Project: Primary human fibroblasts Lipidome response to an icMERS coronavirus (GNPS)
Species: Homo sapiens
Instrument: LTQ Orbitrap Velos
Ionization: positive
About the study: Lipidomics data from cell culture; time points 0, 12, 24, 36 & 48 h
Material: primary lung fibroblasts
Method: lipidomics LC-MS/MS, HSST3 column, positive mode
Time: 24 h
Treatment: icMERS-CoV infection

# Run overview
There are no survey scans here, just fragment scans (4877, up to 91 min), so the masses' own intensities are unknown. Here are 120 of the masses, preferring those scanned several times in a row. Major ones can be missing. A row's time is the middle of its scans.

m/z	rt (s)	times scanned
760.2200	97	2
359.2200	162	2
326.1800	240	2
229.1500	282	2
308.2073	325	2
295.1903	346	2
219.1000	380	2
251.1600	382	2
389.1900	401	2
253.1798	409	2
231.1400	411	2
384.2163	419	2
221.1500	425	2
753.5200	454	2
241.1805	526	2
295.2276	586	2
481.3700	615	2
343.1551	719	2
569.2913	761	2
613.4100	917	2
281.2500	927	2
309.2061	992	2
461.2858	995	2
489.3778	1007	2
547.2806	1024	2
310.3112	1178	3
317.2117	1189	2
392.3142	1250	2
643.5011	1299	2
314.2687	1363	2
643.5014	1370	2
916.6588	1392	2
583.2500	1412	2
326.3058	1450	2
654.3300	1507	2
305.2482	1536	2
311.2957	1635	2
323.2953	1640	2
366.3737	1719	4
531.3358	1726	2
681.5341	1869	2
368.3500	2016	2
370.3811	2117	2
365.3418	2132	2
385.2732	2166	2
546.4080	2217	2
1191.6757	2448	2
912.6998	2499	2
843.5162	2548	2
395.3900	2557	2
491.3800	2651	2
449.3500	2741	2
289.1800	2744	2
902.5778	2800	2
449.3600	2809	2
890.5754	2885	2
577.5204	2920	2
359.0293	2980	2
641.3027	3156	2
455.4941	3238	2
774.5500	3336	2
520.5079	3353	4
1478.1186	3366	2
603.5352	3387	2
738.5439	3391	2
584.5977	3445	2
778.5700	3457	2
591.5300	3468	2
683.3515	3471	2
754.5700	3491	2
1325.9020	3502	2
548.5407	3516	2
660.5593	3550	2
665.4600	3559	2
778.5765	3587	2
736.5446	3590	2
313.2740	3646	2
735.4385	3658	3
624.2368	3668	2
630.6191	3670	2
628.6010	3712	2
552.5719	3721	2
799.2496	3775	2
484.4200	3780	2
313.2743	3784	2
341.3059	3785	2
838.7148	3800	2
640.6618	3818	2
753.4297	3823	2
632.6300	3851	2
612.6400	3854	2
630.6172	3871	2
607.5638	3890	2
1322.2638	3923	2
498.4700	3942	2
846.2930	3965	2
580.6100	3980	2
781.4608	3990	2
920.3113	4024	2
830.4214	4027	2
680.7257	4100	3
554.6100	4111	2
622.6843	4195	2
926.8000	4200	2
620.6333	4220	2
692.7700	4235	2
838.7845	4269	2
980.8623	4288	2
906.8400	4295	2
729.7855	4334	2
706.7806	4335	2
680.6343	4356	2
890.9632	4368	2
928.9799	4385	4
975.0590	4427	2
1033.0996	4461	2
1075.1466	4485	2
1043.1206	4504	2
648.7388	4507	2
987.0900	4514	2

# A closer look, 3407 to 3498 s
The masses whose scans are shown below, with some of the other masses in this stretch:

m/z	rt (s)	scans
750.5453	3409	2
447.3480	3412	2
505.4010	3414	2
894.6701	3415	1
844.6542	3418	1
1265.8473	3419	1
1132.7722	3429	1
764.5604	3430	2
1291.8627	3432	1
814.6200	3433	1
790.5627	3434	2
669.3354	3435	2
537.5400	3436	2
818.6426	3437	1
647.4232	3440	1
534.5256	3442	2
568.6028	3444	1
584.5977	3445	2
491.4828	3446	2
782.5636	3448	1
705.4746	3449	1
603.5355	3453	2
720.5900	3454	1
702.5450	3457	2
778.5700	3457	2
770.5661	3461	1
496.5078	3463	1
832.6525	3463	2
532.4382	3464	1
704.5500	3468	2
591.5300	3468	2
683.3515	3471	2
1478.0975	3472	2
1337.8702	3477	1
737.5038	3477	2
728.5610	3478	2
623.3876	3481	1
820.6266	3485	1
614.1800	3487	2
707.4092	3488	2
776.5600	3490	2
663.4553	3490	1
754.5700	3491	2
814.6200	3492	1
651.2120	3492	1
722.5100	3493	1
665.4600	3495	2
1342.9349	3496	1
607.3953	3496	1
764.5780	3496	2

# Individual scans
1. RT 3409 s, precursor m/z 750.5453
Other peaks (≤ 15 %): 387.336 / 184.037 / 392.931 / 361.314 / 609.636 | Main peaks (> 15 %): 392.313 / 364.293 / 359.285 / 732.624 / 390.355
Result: Ion formula probably C43H77NO7P+. A better scan would help confirm this.

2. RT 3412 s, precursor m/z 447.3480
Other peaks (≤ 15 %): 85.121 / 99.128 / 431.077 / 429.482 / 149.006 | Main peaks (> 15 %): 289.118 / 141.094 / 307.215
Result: Ion formula probably C28H47O4+. Some main peaks are unassigned, so the spectrum may be mixed.

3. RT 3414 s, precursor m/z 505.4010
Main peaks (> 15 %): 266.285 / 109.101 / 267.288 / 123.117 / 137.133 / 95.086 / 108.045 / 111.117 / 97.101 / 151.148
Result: Fragments with one fitting formula: 151.148 C11H19+, 137.133 C10H17+, 123.117 C9H15+, 111.117 C8H15+, 109.101 C8H13+, 97.101 C7H13+, 95.086 C7H11+. No confident formula. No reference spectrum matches.

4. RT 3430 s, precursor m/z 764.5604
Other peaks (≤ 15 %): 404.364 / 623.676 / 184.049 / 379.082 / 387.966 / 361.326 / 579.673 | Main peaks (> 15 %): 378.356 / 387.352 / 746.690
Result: Composition C44H79NO7P+; not identified further. A better scan would help confirm this. Some main peaks are unassigned, so the spectrum may be mixed.

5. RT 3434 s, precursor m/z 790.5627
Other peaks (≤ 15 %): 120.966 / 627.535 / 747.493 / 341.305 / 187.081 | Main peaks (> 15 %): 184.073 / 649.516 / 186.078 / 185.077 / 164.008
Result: Ion formula probably C42H81NO10P+. A better scan would help confirm this. Estimated probability 0.62.
Annotated peaks: 184.073 = C5H15NO4P+ | 341.305 = C21H41O3+ | 627.535 = C41H71O4+ | 649.516 = C36H74O7P+

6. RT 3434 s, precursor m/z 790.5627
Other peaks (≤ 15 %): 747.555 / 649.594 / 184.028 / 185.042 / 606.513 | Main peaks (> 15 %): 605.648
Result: Ion formula probably C42H81NO10P+. A better scan would help confirm this. Some main peaks are unassigned, so the spectrum may be mixed.

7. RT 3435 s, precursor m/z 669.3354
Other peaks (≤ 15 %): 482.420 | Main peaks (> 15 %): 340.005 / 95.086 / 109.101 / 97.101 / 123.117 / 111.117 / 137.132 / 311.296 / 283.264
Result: Fragments with one fitting formula: 137.132 C10H17+, 123.117 C9H15+, 111.117 C8H15+, 109.101 C8H13+, 97.101 C7H13+, 95.086 C7H11+. No confident formula. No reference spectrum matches.

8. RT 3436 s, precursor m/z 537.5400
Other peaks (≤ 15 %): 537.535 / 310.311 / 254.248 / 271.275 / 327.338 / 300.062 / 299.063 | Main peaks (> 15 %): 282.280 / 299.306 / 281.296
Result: C34H69N2O2+; most likely C34H68N2O2 as [M+H]+. No structure assigned. Estimated probability 0.99.
Annotated peaks: 254.248 = C16H32NO+ | 271.275 = C16H35N2O+ | 281.296 = C18H37N2+ | 282.280 = C18H36NO+ | 299.306 = C18H39N2O+ | 310.311 = C20H40NO+ | 327.338 = C20H43N2O+ | 537.535 = C34H69N2O2+ precursor

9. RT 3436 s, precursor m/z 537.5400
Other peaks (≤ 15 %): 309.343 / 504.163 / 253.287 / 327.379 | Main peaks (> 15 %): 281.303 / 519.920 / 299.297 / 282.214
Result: Ion formula probably C34H69N2O2+. A better scan would help confirm this. Some main peaks are unassigned, so the spectrum may be mixed.

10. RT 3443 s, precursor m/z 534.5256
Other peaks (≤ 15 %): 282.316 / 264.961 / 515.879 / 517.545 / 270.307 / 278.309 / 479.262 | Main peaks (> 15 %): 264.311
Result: Composition C35H68NO2+; not identified further. A better scan would help confirm this. Some main peaks are unassigned, so the spectrum may be mixed.

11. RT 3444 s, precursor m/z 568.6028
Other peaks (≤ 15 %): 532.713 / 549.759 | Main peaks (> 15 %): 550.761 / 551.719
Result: Composition C37H78NO2+; not identified further. A better scan would help confirm this.

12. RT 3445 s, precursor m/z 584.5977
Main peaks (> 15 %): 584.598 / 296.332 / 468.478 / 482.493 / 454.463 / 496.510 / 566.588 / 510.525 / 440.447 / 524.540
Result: Ion formula probably C37H78NO3+. Estimated probability 0.64.
Annotated peaks: 296.332 = C20H42N+ | 440.447 = C28H58NO2+ | 454.463 = C29H60NO2+ | 468.478 = C30H62NO2+ | 482.493 = C31H64NO2+ | 496.510 = C32H66NO2+ (loss of C5H12O) | 510.525 = C33H68NO2+ (loss of C4H10O) | 524.540 = C34H70NO2+ (loss of C3H8O) | 566.588 = C37H76NO2+ (loss of H2O) | 584.598 = C37H78NO3+ precursor

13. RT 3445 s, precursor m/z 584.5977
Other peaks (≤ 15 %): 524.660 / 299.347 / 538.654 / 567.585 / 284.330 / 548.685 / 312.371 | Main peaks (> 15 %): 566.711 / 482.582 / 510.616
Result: Likely inorganic or metal-containing ion. A better scan would help confirm this. Estimated probability 0.77.

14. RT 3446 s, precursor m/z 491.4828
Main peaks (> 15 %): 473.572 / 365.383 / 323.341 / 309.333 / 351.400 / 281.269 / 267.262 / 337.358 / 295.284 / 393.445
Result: Ion formula probably C33H63O2+. A better scan would help confirm this. Some main peaks are unassigned, so the spectrum may be mixed.

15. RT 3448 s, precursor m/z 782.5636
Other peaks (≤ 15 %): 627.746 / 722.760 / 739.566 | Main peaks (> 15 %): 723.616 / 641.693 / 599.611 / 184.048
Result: Composition C42H82NNaO8P+; not identified further. A better scan would help confirm this. Some main peaks are unassigned, so the spectrum may be mixed.

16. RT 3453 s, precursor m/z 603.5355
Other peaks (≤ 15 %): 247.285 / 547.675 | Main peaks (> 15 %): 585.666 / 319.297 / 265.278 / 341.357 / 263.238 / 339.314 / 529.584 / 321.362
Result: Ion formula probably C39H71O4+.

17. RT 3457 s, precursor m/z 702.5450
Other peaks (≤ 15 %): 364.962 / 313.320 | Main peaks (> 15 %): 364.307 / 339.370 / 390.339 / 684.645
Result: Composition C39H77NO7P+; not identified further. A better scan would help confirm this.

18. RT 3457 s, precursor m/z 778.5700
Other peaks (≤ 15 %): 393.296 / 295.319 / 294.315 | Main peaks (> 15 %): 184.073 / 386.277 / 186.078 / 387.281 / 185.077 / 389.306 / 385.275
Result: No confident formula. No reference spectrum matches.

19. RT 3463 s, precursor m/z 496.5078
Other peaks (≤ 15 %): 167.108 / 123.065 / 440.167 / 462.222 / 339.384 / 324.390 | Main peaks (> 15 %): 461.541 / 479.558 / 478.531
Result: Likely inorganic or metal-containing ion. A better scan would help confirm this. Estimated probability 0.74.

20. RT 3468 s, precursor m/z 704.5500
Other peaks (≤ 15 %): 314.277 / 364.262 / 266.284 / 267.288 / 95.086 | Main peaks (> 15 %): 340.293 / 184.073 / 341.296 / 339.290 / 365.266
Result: Fragments with one fitting formula: 95.086 C7H11+. No confident formula. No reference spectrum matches.

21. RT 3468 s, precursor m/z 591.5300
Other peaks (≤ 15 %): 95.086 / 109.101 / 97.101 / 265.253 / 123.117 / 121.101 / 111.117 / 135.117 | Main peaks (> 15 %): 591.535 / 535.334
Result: Ion formula probably C38H71O4+.

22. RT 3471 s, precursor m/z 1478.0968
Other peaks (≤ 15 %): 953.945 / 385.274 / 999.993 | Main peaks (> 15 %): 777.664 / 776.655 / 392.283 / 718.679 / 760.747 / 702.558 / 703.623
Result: Ion formula probably C82H156N2NaO14P2+. Another ion of the same compound would help confirm this. Some main peaks are unassigned, so the spectrum may be mixed.

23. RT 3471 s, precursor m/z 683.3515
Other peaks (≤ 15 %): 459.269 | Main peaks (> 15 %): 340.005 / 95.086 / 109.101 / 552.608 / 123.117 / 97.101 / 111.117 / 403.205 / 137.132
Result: Fragments with one fitting formula: 137.132 C10H17+, 123.117 C9H15+, 111.117 C8H15+, 109.101 C8H13+, 97.101 C7H13+, 95.086 C7H11+. No confident formula. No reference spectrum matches.

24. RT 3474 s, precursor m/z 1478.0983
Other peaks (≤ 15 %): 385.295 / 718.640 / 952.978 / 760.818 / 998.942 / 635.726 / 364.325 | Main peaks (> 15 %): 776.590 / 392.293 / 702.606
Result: Composition C82H156N2NaO14P2+; not identified further. Another ion of the same compound would help confirm this. Some main peaks are unassigned, so the spectrum may be mixed.

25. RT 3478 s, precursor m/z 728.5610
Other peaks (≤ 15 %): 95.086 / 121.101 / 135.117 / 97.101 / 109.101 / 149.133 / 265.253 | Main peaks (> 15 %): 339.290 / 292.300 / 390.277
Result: C41H79NO7P+; most likely C41H78NO7P as [M+H]+. No structure assigned. Estimated probability 0.92.
Annotated peaks: 95.086 = C7H11+ | 97.101 = C7H13+ | 109.101 = C8H13+ | 121.101 = C9H13+ | 135.117 = C10H15+ | 149.133 = C11H17+ | 265.253 = C18H33O+ | 292.300 = C20H38N+ | 339.290 = C21H39O3+

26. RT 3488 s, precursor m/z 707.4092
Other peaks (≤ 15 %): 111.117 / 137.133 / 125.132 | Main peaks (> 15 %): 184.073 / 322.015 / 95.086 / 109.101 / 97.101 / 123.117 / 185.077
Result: Fragments with one fitting formula: 137.133 C10H17+, 125.132 C9H17+, 123.117 C9H15+, 111.117 C8H15+, 109.101 C8H13+, 97.101 C7H13+, 95.086 C7H11+. No confident formula. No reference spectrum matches.

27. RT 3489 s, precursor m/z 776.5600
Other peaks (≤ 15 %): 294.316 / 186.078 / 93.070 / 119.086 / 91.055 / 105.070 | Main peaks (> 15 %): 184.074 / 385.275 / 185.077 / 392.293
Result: Composition C45H79NO7P+; not identified further. Estimated probability 0.99.
Annotated peaks: 91.055 = C7H7+ | 93.070 = C7H9+ | 105.070 = C8H9+ | 119.086 = C9H11+ | 184.074 = C5H15NO4P+ | 294.316 = C20H40N+

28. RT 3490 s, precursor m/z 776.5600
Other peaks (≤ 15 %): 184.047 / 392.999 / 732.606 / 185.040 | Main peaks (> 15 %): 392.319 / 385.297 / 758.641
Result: Composition C45H79NO7P+; not identified further. Estimated probability 0.97. Likely class: Glycerophospholipids. A better scan would help confirm this.

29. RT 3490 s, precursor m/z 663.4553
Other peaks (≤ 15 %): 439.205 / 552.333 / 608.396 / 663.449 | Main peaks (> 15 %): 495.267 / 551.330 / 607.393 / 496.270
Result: [M+H]+ of C42H63O4P; probably Tris(2,4-di-tert-butylphenyl)phosphate, CC(C)(C)c1ccc(OP(=O)(Oc2ccc(C(C)(C)C)cc2C(C)(C)C)Oc2ccc(C(C)(C)C)cc2C(C)(C)C)c(C(C)(C)C)c1 or a near isomer. Estimated probability 0.75.
Possible structures for C42H63O4P [M+H]+ (probability): Tris(2,4-di-tert-butylphenyl)phosphate, CC(C)(C)c1ccc(OP(=O)(Oc2ccc(C(C)(C)C)cc2C(C)(C)C)Oc2ccc(C(C)(C)C)cc2C(C)(C)C)c(C(C)(C)C)c1 0.47 | something else 0.53
Annotated peaks: 439.205 = C26H32O4P+ | 495.267 = C30H40O4P+ | 551.330 = C34H48O4P+ | 607.393 = C38H56O4P+ (loss of C4H8) | 663.449 = C42H64O4P+ precursor

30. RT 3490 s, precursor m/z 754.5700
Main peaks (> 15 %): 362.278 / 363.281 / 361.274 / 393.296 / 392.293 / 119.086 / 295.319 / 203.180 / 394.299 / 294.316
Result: Fragments with one fitting formula: 119.086 C9H11+. No confident formula. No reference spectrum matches.

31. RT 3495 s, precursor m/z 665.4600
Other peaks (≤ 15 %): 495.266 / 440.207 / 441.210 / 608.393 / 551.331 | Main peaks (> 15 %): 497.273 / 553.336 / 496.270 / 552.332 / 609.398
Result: Ion formula probably C42H64O4P+. The selected precursor is its M+2 isotope peak.

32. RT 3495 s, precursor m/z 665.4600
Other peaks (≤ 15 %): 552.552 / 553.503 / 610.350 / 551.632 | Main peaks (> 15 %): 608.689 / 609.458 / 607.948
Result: Ion formula probably C42H64O4P+. The selected precursor is its M+2 isotope peak.

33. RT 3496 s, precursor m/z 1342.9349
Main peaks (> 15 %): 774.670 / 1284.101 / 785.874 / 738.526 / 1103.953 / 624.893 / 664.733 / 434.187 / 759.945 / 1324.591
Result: Ion formula probably C84H130NO8P2+. Another ion of the same compound would help confirm this. Some main peaks are unassigned, so the spectrum may be mixed.

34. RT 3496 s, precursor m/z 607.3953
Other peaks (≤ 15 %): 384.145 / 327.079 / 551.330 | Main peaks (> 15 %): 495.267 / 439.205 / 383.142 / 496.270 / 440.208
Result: C38H56O4P+; most likely C38H55O4P as [M+H]+. No structure assigned. Estimated probability 0.85.
Possible structures for C38H55O4P [M+H]+ (probability): CC(C)(C)c1ccc(OP(=O)(Oc2ccc(C(C)(C)C)cc2C(C)(C)C)Oc2ccc(C(C)(C)C)cc2C(C)(C)C)cc1 (in silico) 0.20 | something else 0.80
Annotated peaks: 383.142 = C22H24O4P+ | 439.205 = C26H32O4P+ | 495.267 = C30H40O4P+ | 551.330 = C34H48O4P+ (loss of C4H8)

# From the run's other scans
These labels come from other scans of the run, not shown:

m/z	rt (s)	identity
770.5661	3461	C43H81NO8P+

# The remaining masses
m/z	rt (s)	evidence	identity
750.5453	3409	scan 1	tentatively C43H77NO7P+
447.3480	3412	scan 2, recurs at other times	tentatively C28H47O4+ (the spectrum may be mixed) (perhaps background, or a peak's tail)
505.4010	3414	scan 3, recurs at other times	unlabelled (perhaps background, or a peak's tail)
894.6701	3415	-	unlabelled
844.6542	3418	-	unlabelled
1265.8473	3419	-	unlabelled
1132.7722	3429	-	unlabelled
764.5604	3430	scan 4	probably C44H79NO7P+ (the spectrum may be mixed)
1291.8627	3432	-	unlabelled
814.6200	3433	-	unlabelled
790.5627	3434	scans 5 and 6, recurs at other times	tentatively C42H81NO10P+ (perhaps background, or a peak's tail)
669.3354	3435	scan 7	unlabelled
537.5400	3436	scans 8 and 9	probably C34H68N2O2 [M+H]+
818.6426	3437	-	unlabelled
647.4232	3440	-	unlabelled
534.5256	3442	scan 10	probably C35H68NO2+ (the spectrum may be mixed)
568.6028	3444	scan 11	probably C37H78NO2+
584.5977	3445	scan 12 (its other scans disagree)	tentatively C37H78NO3+
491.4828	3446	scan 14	tentatively C33H63O2+ (the spectrum may be mixed)
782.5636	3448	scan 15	probably C42H82NNaO8P+ (the spectrum may be mixed)
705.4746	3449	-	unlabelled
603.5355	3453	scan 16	tentatively C39H71O4+
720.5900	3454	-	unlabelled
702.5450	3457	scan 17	probably C39H77NO7P+
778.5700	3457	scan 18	unlabelled
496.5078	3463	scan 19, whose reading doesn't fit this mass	unlabelled
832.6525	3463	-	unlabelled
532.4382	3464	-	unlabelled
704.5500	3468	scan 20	unlabelled
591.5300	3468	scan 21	tentatively C38H71O4+
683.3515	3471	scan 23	unlabelled
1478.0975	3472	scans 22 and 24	tentatively C82H156N2NaO14P2+ (the spectrum may be mixed)
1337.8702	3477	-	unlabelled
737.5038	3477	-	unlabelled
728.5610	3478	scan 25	probably C41H78NO7P [M+H]+
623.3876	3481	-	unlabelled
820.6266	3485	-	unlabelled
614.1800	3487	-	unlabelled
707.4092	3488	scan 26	unlabelled
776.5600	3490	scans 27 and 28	C45H79NO7P+
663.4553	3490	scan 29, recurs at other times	likely Tris(2,4-di-tert-butylphenyl)phosphate or an isomer, C42H63O4P [M+H]+, usually a lab contaminant (perhaps background, or a peak's tail)
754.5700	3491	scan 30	unlabelled
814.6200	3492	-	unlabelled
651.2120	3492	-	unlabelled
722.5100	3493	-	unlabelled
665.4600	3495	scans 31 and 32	perhaps an isotope peak of C42H64O4P+
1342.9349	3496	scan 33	tentatively C84H130NO8P2+ (the spectrum may be mixed)
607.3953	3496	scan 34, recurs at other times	probably C38H55O4P [M+H]+ (perhaps background, or a peak's tail)
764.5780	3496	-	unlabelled